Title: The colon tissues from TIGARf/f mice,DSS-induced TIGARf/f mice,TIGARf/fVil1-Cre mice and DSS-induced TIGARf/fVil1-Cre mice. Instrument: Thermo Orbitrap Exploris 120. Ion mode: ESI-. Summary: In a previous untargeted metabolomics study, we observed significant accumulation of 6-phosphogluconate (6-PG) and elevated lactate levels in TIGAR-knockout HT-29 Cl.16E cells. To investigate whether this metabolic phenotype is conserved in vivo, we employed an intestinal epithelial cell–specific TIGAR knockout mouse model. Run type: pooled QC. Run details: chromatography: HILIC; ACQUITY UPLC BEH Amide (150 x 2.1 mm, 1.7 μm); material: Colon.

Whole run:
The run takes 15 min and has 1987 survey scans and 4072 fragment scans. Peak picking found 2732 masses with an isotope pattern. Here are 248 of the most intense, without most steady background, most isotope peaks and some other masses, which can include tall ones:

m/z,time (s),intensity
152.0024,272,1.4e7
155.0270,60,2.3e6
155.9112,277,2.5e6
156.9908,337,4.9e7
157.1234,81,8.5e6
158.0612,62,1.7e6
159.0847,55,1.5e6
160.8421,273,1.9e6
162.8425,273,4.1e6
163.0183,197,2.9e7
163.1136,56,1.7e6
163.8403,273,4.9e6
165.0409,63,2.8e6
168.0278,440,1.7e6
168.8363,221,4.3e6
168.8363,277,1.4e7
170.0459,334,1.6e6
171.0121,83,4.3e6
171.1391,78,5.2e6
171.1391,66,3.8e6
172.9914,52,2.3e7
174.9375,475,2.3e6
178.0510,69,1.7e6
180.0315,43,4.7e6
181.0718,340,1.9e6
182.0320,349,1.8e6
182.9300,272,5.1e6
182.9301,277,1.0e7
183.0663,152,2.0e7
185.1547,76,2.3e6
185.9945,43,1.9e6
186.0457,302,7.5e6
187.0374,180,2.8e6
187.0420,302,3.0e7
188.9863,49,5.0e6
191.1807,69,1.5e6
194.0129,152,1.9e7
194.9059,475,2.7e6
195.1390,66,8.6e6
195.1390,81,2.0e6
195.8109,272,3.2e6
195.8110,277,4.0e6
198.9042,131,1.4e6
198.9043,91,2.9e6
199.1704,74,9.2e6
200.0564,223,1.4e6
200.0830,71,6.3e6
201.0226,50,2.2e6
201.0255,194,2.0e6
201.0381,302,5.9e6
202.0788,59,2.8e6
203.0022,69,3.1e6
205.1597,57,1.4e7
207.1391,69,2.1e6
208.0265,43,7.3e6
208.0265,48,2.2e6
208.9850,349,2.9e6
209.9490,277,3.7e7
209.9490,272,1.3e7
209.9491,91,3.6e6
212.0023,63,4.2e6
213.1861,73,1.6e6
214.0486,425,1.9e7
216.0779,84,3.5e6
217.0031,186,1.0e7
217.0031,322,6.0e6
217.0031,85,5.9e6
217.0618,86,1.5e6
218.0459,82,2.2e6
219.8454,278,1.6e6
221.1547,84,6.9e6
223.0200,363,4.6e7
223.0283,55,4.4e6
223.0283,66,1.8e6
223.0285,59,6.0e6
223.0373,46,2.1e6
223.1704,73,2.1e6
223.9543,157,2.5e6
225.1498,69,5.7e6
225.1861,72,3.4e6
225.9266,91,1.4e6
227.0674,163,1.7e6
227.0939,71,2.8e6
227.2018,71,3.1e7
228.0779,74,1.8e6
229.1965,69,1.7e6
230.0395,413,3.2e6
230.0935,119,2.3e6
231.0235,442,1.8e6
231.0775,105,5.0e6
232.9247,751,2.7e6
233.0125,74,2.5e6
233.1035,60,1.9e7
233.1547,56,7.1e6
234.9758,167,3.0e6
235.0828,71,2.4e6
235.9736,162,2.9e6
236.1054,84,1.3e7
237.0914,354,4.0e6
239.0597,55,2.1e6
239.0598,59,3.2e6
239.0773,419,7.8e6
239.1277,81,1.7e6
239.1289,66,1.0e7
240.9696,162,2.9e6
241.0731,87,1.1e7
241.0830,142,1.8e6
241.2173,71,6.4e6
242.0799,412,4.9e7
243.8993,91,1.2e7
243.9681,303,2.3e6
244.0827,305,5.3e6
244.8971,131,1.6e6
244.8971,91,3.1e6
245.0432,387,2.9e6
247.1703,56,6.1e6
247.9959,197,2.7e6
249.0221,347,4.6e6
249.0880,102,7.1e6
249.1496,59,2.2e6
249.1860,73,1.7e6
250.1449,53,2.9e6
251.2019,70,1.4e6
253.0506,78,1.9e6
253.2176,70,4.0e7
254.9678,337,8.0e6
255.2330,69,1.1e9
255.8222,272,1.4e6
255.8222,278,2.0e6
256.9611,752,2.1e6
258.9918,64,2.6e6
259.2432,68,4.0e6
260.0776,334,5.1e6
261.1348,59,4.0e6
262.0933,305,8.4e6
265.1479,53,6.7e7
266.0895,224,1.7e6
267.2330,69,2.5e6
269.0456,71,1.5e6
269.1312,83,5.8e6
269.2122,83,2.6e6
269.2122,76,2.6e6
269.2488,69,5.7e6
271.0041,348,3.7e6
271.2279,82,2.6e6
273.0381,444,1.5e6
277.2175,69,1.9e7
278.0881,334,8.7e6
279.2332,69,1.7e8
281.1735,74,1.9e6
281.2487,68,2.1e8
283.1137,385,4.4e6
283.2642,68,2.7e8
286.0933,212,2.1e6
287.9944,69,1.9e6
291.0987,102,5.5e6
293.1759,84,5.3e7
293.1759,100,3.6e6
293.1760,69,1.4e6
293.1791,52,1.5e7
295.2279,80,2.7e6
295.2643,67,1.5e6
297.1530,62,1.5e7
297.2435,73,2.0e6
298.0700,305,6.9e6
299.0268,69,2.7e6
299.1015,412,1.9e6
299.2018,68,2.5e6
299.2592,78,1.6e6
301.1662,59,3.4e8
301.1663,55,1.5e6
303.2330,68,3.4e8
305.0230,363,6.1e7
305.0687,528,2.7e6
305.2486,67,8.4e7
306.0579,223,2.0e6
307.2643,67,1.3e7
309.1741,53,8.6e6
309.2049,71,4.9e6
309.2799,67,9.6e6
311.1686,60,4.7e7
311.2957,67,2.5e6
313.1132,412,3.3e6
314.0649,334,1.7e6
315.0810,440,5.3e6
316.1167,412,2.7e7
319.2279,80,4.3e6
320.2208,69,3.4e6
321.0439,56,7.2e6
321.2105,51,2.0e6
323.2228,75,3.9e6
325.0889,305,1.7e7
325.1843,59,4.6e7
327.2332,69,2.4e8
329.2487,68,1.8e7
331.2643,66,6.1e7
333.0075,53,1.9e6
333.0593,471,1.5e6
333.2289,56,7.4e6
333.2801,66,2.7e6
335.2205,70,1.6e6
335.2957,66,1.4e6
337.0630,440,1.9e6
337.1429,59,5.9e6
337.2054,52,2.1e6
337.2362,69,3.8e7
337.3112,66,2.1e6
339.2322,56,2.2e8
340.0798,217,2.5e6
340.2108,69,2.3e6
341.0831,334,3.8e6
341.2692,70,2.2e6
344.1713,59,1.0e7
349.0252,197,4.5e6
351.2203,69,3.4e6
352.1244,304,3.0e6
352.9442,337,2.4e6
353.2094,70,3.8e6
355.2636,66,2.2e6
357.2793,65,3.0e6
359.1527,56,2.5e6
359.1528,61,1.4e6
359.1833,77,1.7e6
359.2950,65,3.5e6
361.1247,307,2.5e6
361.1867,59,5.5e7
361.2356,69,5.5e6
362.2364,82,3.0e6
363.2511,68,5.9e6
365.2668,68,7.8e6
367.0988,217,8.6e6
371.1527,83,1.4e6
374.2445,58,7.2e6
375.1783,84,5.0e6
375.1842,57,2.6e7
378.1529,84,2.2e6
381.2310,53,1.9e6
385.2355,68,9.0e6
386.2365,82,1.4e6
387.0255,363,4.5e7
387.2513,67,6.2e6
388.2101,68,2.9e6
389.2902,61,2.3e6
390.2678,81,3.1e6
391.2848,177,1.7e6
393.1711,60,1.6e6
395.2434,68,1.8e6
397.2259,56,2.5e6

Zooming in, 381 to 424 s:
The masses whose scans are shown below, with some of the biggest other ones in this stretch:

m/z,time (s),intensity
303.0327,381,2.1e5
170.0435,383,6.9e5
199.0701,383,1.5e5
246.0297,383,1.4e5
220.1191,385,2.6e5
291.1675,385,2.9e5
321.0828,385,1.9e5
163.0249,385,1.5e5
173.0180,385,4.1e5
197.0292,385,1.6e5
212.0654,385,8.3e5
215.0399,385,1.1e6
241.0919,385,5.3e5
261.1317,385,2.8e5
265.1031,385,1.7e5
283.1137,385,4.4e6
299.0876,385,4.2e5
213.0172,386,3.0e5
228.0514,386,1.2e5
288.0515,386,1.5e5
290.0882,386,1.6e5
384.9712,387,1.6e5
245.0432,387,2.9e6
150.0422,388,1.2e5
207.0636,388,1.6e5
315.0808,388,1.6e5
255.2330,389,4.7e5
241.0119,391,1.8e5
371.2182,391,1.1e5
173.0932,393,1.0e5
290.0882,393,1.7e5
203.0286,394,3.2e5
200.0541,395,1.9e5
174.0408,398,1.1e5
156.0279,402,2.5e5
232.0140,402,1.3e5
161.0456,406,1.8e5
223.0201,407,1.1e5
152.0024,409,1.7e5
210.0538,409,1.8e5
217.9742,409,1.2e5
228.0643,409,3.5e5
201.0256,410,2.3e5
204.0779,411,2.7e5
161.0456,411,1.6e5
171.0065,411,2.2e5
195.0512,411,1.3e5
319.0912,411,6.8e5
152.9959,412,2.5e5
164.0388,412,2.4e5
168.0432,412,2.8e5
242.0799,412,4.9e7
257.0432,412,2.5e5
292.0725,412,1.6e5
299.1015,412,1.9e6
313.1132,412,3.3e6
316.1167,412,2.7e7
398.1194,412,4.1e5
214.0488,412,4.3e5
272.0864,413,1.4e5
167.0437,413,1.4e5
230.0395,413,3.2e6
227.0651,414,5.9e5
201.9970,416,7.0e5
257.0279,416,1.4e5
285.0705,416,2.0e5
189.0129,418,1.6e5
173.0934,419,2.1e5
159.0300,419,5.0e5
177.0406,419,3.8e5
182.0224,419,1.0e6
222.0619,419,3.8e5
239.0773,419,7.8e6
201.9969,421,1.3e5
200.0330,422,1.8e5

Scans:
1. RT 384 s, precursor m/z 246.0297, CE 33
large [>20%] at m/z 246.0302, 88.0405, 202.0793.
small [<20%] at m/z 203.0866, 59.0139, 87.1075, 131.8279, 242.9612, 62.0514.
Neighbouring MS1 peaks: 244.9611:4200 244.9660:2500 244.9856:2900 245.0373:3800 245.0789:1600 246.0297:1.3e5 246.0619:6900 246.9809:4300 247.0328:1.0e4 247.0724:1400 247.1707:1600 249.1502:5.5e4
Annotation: Fragments with one fitting formula: 88.0405 C3H6NO2-, 59.0139 C2H3O2-. Formula: undetermined. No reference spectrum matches.

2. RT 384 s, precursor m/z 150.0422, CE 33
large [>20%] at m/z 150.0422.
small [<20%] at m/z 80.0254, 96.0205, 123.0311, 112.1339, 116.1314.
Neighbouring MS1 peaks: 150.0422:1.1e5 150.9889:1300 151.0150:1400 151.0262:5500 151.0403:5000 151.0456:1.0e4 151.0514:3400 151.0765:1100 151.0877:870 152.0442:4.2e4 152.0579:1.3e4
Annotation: Ion C5H4N5O-, likely [M-H]- of C5H5N5O; structure open. Confidence 0.92.
Ranked candidates for C5H5N5O [M-H]-:
- 2-(4-cyanotriazol-4-yl)acetamide, N#CC1(CC(N)=O)C=NN=N1, p=9%
- 8-Oxo-adenine, Nc1ncnc2nc(O)[nH]c12, p=5%
- 6-aminopurin-4-ol, NC1=NC=NC2(O)N=CN=C12, p=5%
- something else, p=81%
Peaks:
- 80.0254: C3H2N3-
- 96.0205: C3H2N3O-
- 123.0311: C4H3N4O-
- 150.0422: precursor

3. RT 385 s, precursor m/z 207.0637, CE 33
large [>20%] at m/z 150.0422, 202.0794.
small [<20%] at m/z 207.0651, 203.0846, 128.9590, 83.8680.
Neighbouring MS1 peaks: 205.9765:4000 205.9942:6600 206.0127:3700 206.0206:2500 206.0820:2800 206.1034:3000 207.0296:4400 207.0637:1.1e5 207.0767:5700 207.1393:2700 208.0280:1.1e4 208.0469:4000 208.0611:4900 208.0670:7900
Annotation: Best ion formula, uncertain: C7H15N2OS2-. Possibly formed in the source. Confidence 0.80.
Peaks:
- 150.0422: C5H12NS2-
- 207.0651: precursor

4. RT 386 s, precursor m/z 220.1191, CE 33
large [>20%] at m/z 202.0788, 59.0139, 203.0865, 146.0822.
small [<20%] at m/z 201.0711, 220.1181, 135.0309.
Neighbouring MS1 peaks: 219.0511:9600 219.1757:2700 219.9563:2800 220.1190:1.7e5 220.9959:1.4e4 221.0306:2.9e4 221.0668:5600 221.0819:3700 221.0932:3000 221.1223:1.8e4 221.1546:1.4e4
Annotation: Best ion formula, uncertain: C9H18NO5-. Some main peaks are unassigned, so the spectrum may be mixed.

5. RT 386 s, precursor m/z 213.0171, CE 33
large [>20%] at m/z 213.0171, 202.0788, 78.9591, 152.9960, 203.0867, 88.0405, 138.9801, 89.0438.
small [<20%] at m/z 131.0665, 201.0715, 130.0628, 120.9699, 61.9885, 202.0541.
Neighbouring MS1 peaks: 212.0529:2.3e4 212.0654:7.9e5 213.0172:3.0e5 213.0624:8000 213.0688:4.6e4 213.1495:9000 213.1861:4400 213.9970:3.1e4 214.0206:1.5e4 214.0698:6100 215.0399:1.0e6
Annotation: Ion formula C5H10O7P-; adduct and structure open.

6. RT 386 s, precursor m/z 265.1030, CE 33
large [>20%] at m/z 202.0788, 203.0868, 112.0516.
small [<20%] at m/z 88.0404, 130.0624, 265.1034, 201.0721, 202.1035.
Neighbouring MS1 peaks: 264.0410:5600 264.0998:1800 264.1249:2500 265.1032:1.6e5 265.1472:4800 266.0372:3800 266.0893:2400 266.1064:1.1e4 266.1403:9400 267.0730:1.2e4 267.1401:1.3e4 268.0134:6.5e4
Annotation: Fragments with one fitting formula: 112.0516 C4H6N3O-, 88.0404 C3H6NO2-. Ranked ion formulas (unconfirmed): C21H13-, score 0.11. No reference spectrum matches.

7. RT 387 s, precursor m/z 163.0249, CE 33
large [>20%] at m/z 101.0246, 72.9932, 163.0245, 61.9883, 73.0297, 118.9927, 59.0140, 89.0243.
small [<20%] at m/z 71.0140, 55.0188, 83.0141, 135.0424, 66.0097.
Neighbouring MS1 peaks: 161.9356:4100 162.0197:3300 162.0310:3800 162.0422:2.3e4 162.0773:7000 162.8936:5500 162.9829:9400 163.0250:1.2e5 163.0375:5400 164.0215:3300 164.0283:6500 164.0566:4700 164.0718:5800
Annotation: Ion formula C5H7O6-; adduct and structure open. Confidence 1.00.
Peaks:
- 55.0188: C3H3O-
- 59.0140: C2H3O2-
- 71.0140: C3H3O2-
- 72.9932: C2HO3-
- 73.0297: C3H5O2-
- 83.0141: C4H3O2-
- 89.0243: C3H5O3-
- 101.0246: C4H5O3-
- 163.0245: precursor

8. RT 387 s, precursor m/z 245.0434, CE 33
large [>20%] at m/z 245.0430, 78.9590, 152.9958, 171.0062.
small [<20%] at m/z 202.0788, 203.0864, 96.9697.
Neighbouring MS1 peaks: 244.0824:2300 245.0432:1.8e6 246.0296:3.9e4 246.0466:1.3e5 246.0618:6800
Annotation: Ion formula C6H14O8P-; adduct and structure open. Confidence 1.00.
Peaks:
- 78.9590: O3P-
- 96.9697: H2O4P-
- 152.9958: C3H6O5P-
- 171.0062: C3H8O6P-
- 245.0430: precursor

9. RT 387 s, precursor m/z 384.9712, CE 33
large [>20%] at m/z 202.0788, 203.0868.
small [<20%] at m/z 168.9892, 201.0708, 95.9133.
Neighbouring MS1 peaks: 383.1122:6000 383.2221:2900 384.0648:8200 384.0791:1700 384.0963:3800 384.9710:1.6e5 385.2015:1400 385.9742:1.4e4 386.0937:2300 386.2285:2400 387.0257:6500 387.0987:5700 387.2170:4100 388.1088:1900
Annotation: Ranked ion formulas (unconfirmed): C16H11Cl2O5S-, score 0.20. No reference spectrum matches.

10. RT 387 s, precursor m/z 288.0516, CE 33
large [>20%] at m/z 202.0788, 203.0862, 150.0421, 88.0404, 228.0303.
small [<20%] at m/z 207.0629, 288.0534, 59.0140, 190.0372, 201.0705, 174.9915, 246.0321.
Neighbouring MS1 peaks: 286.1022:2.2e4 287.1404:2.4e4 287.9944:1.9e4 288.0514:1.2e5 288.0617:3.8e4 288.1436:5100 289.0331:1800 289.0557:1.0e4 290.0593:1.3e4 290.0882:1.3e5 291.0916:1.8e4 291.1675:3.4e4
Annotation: Neutral losses: C2H4O2 to 228.0303. Fragments with one fitting formula: 88.0404 C3H6NO2-, 59.0140 C2H3O2-. Formula: undetermined. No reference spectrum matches.

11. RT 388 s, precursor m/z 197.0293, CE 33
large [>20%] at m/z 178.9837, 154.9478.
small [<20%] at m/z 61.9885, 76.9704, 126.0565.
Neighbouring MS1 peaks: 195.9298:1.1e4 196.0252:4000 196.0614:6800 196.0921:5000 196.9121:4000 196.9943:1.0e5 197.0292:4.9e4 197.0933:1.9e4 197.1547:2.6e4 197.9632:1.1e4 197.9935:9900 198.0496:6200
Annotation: Likely inorganic or metal-containing ion. Confidence 0.65. The spectrum may be mixed.

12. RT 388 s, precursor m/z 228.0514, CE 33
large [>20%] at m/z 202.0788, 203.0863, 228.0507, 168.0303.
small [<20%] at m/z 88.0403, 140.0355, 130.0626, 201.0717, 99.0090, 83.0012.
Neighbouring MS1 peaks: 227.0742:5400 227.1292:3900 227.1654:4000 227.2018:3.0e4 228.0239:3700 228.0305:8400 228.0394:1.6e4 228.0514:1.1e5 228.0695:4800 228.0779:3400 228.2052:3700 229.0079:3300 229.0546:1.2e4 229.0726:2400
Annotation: Neutral losses: C2H4O2 to 168.0303. Fragments with one fitting formula: 140.0355 C6H6NO3-, 88.0403 C3H6NO2-. Formula: undetermined. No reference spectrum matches.

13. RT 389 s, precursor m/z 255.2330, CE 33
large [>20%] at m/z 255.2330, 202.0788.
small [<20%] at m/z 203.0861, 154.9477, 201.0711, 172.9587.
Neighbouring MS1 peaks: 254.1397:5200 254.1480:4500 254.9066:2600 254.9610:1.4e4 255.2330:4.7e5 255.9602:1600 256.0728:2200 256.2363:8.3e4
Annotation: Ion C16H31O2-, likely [M-H]- of C16H32O2; structure open.

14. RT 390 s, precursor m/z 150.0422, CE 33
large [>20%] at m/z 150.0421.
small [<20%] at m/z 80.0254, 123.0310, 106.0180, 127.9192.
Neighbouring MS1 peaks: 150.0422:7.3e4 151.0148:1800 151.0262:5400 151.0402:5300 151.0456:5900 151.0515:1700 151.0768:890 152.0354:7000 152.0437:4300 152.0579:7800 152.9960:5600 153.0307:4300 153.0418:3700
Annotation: Ion C5H4N5O-, likely [M-H]- of C5H5N5O; structure open. Confidence 0.98.
Ranked candidates for C5H5N5O [M-H]-:
- 8-Oxo-adenine, Nc1ncnc2nc(O)[nH]c12, p=34%
- 4,6-dihydro-3H-pyrimido[5,4-e][1,2,4]triazin-5-one, O=c1[nH]cnc2c1NCN=N2, p=4%
- N-(5-amino-1H-imidazol-4-yl)-1-cyanoformamide, N#CC(=O)Nc1nc[nH]c1N, p=3%
- something else, p=59%
Peaks:
- 80.0254: C3H2N3-
- 123.0310: C4H3N4O-
- 150.0421: precursor

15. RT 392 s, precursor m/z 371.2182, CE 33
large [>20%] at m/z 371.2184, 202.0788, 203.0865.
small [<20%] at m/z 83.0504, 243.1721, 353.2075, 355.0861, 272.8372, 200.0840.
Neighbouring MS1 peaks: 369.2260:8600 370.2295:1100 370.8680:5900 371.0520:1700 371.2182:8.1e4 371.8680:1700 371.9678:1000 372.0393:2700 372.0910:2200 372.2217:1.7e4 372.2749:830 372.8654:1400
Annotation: Neutral losses: H2O to 353.2075. Fragments with one fitting formula: 83.0504 C5H7O-. Formula: undetermined. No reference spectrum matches.

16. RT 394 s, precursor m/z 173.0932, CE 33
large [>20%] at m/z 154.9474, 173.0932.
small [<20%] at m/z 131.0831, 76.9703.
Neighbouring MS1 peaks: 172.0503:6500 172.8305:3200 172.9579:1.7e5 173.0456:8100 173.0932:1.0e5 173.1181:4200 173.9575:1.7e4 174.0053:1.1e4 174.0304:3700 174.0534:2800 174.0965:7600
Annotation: Ion C7H13N2O3-, likely [M-H]- of C7H14N2O3; structure open. Some main peaks are unassigned, so the spectrum may be mixed. The spectrum may be mixed.

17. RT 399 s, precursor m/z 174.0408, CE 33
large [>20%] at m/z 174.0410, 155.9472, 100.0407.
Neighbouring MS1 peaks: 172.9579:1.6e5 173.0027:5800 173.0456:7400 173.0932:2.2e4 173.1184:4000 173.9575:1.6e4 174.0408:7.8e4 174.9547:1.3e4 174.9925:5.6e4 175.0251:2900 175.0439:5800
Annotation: Best ion formula, uncertain: C6H8NO5-. This ion alone may not settle the call.

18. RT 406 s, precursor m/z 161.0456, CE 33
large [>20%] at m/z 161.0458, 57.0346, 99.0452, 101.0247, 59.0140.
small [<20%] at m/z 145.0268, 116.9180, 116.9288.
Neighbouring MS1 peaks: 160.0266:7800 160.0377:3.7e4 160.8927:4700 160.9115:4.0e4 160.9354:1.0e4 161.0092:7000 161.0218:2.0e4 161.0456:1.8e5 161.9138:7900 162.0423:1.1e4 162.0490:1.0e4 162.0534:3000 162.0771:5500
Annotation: Ion formula C6H9O5-; adduct and structure open. Confidence 1.00. Likely class: Fatty Acyls.
Peaks:
- 57.0346: C3H5O-
- 59.0140: C2H3O2-
- 99.0452: C5H7O2-
- 101.0247: C4H5O3-
- 161.0458: precursor

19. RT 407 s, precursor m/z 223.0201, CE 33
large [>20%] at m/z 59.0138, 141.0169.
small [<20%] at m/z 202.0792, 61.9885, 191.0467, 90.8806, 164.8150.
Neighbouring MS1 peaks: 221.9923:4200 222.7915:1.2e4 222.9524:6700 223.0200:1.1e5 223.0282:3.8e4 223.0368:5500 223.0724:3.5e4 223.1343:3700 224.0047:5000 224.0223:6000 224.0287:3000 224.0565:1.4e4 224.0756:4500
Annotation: Probably not a sample metabolite as such: salt cluster ion, C6H9O6Na2-. Confidence 0.97.

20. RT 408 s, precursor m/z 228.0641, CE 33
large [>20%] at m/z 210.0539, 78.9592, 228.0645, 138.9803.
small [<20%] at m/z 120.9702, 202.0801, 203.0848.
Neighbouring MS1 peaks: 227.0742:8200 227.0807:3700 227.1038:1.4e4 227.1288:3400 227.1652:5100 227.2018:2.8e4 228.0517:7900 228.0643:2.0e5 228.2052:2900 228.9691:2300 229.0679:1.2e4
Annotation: Ion C6H15NO6P-, likely [M-H]- of C6H16NO6P; structure open. Confidence 0.91. Likely class: Organic phosphoric acids and derivatives.
Peaks:
- 78.9592: O3P-
- 120.9702: C2H2O4P-
- 138.9803: C2H4O5P-
- 210.0539: C6H13NO5P-
- 228.0645: precursor

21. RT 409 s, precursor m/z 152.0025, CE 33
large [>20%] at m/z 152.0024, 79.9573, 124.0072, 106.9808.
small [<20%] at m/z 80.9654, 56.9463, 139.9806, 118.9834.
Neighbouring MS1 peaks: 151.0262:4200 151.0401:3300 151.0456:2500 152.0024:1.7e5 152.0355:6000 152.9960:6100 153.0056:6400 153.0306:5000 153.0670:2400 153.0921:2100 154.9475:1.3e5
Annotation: Ion C3H6NO4S-, likely [M-H]- of C3H7NO4S; structure open. Confidence 0.95. Likely class: Organic sulfonic acids and derivatives.
Ranked candidates for C3H7NO4S [M-H]-:
- 2-formamidoethanesulfonic acid, O=CNCCS(=O)(=O)O (in silico), p=19%
- something else, p=81%
Peaks:
- 80.9654: HO3S-
- 106.9808: C2H3O3S-
- 124.0072: C2H6NO3S-
- 152.0024: precursor

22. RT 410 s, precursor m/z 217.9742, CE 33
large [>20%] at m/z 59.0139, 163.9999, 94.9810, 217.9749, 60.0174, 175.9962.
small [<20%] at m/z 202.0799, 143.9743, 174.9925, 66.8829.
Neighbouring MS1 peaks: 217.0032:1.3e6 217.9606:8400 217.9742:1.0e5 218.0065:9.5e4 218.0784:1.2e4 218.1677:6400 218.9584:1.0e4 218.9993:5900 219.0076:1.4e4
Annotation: Formula: undetermined. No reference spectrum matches. The spectrum may be mixed.

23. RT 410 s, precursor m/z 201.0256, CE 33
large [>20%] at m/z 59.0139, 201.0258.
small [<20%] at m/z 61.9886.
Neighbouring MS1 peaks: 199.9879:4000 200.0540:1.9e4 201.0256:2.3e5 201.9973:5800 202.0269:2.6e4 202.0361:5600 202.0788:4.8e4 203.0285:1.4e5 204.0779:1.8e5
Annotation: Ranked ion formulas (unconfirmed): C5H13O4S2-, score 0.09. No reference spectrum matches.

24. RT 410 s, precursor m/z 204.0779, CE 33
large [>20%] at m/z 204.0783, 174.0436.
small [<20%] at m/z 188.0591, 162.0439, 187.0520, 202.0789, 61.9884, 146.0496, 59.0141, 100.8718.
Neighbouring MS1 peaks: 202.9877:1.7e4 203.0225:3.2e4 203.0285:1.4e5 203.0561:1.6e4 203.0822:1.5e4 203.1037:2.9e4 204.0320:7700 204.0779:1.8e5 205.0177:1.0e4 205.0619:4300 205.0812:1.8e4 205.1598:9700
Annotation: Best ion formula, uncertain: C10H10N3O2-. Confidence 0.61.
Peaks:
- 59.0141: C2H3O2-
- 162.0439: C8H6N2O2-•
- 174.0436: C9H6N2O2-•
- 187.0520: C10H7N2O2-
- 188.0591: C10H8N2O2-•
- 204.0783: precursor

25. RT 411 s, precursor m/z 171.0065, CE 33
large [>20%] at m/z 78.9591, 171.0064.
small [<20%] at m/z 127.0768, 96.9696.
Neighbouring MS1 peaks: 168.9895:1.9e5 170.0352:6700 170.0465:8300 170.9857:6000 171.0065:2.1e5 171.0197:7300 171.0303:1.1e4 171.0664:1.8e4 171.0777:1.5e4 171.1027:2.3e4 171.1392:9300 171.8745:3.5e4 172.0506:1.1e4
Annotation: Best ion formula, uncertain: C4H8ClO5-. This ion alone may not settle the call. Confidence 0.89.
Peaks:
- 78.9591: CClO2-
- 96.9696: CH2ClO3-
- 171.0064: precursor

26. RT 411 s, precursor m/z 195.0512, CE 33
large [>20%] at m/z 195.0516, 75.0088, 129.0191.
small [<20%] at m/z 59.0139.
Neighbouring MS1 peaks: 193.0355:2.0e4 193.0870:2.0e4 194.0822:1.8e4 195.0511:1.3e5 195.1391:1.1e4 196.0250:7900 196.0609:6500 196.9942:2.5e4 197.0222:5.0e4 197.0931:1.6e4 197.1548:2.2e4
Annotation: [M-H]- of C6H12O7: Gluconic acid, O=C(O)C(O)C(O)C(O)C(O)CO, or an isomer much like it. Confidence 0.99.
Peaks:
- 59.0139: C2H3O2-
- 75.0088: C2H3O3-
- 129.0191: C5H5O4-
- 195.0516: precursor

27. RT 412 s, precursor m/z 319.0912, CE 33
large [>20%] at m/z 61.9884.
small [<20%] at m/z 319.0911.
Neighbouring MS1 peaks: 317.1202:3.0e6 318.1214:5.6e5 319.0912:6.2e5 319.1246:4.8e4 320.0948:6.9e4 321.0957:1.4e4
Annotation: The ion is best explained as C8H20N2O9P-.

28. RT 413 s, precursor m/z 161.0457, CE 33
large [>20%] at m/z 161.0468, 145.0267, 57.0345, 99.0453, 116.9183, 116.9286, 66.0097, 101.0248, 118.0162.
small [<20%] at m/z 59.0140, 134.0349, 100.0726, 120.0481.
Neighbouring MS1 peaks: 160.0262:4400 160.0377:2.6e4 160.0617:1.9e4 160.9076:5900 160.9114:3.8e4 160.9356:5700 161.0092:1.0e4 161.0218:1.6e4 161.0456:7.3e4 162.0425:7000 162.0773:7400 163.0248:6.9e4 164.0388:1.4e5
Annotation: Ion formula C6H9O5-; adduct and structure open. The spectrum may be mixed.

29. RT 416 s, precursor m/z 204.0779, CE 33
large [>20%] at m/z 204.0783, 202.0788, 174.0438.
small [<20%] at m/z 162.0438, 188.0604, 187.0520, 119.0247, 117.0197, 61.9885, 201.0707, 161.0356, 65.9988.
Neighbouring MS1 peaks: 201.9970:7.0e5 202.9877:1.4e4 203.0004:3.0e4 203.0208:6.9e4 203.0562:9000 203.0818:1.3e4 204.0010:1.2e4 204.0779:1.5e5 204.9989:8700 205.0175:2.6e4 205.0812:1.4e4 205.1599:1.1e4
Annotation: Best ion formula, uncertain: C10H10N3O2-.

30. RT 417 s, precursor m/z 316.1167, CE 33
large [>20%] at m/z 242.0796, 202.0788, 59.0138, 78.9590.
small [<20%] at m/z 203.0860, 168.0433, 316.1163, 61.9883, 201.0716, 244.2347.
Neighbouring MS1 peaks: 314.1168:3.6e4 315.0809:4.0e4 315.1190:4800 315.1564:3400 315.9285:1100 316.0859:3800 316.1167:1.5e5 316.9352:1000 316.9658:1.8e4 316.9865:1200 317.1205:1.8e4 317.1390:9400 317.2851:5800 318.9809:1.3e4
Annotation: C8H20NO6P, seen as [M+CH3COO]-; assigned to Glycero-3-phosphocholine, C[N+](C)(C)CCOP(=O)([O-])OCC(O)CO. Confidence 0.94. Likely class: Glycerophospholipids.
Ranked candidates for C8H20NO6P [M+CH3COO]-:
- Glycero-3-phosphocholine, C[N+](C)(C)CCOP(=O)([O-])OCC(O)CO, p=94%
- something else, p=6%
Peaks:
- 59.0138: C2H3O2-
- 78.9590: O3P- metaphosphate
- 168.0433: C4H11NO4P-
- 242.0796: C7H17NO6P- (*[N+](C)(C)CCOP(=O)([O-])OCC(O)CO)
- 316.1163: precursor

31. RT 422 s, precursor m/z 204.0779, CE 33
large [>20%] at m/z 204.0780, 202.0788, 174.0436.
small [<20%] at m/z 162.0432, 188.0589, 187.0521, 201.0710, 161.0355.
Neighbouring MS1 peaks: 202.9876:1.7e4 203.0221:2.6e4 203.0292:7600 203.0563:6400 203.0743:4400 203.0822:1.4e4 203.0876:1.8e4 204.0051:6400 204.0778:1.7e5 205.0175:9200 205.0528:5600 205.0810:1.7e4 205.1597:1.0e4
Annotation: Best ion formula, uncertain: C10H10N3O2-.

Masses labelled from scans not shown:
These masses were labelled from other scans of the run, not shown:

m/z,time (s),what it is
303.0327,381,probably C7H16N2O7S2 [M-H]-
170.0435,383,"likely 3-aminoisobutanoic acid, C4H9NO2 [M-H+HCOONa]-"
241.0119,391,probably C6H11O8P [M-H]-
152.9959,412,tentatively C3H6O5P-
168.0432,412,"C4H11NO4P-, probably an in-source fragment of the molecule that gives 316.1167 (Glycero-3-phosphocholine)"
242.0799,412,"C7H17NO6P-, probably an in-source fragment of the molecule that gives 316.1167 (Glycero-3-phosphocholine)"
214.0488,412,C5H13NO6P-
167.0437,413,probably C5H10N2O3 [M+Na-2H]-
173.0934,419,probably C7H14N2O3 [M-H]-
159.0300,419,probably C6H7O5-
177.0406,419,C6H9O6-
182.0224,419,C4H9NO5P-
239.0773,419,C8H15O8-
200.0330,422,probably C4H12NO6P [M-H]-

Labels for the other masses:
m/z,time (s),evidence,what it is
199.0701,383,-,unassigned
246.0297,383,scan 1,unassigned
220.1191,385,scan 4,tentatively C9H18NO5- (the spectrum may be mixed)
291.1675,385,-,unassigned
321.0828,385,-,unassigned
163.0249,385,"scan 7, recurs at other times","C5H7O6- (perhaps background, or a peak's tail)"
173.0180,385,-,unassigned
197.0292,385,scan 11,probably an inorganic or metal-containing ion
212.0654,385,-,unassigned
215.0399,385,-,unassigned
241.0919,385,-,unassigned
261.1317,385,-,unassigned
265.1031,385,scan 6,unassigned
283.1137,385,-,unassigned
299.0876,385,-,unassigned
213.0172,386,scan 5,probably C5H10O7P-
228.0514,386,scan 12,unassigned
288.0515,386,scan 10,unassigned
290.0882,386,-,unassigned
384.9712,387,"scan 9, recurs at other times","unassigned (perhaps background, or a peak's tail)"
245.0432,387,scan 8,C6H14O8P-
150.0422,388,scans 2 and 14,probably C5H5N5O [M-H]-
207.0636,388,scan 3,tentatively C7H15N2OS2-
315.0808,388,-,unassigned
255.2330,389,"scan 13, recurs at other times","probably C16H32O2 [M-H]- (perhaps background, or a peak's tail)"
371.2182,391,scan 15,unassigned
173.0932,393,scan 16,probably C7H14N2O3 [M-H]- (the spectrum may be mixed)
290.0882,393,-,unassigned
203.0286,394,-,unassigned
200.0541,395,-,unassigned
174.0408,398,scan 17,tentatively C6H8NO5-
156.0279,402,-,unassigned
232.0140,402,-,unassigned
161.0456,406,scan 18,C6H9O5-
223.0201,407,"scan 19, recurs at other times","probably a salt cluster ion (perhaps background, or a peak's tail)"
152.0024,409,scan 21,probably C3H7NO4S [M-H]-
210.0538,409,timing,probably [M-H-H2O]- of the molecule that gives 228.0643 (C6H16NO6P)
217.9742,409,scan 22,unassigned
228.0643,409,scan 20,probably C6H16NO6P [M-H]-
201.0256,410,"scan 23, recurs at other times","unassigned (perhaps background, or a peak's tail)"
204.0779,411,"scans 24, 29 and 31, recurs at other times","tentatively C10H10N3O2- (perhaps background, or a peak's tail)"
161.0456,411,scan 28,probably C6H9O5- (the spectrum may be mixed)
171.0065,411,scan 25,tentatively C4H8ClO5-
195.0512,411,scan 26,"Gluconic acid or an isomer, C6H12O7 [M-H]-"
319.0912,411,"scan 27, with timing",probably [M+NO3]- of the molecule that gives 316.1167 (Glycero-3-phosphocholine)
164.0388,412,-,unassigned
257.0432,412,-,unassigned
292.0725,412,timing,probably [M+Cl]- of the molecule that gives 316.1167 (Glycero-3-phosphocholine)
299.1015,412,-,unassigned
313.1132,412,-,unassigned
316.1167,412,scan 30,"Glycero-3-phosphocholine, C8H20NO6P [M+CH3COO]-"
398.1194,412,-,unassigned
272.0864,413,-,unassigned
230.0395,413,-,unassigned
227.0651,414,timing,probably [M-H+CH3COONa]- of the molecule that gives 167.0437 (C5H10N2O3)
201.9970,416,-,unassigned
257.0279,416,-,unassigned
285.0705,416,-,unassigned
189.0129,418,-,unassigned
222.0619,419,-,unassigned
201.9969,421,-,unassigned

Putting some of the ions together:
- At 409 s, 2 masses probably come from one molecule, C6H16NO6P: 228.0643 [M-H]- and 210.0538 [M-H-H2O]-.
- At 412 s, 5 masses probably come from one molecule, Glycero-3-phosphocholine (C8H20NO6P): 316.1167 [M+CH3COO]-, 292.0725 [M+Cl]-, 319.0912 [M+NO3]-, 168.0432 fragment and 242.0799 fragment.
- At 413 s, 2 masses probably come from one molecule, C5H10N2O3: 167.0437 [M+Na-2H]- and 227.0651 [M-H+CH3COONa]-.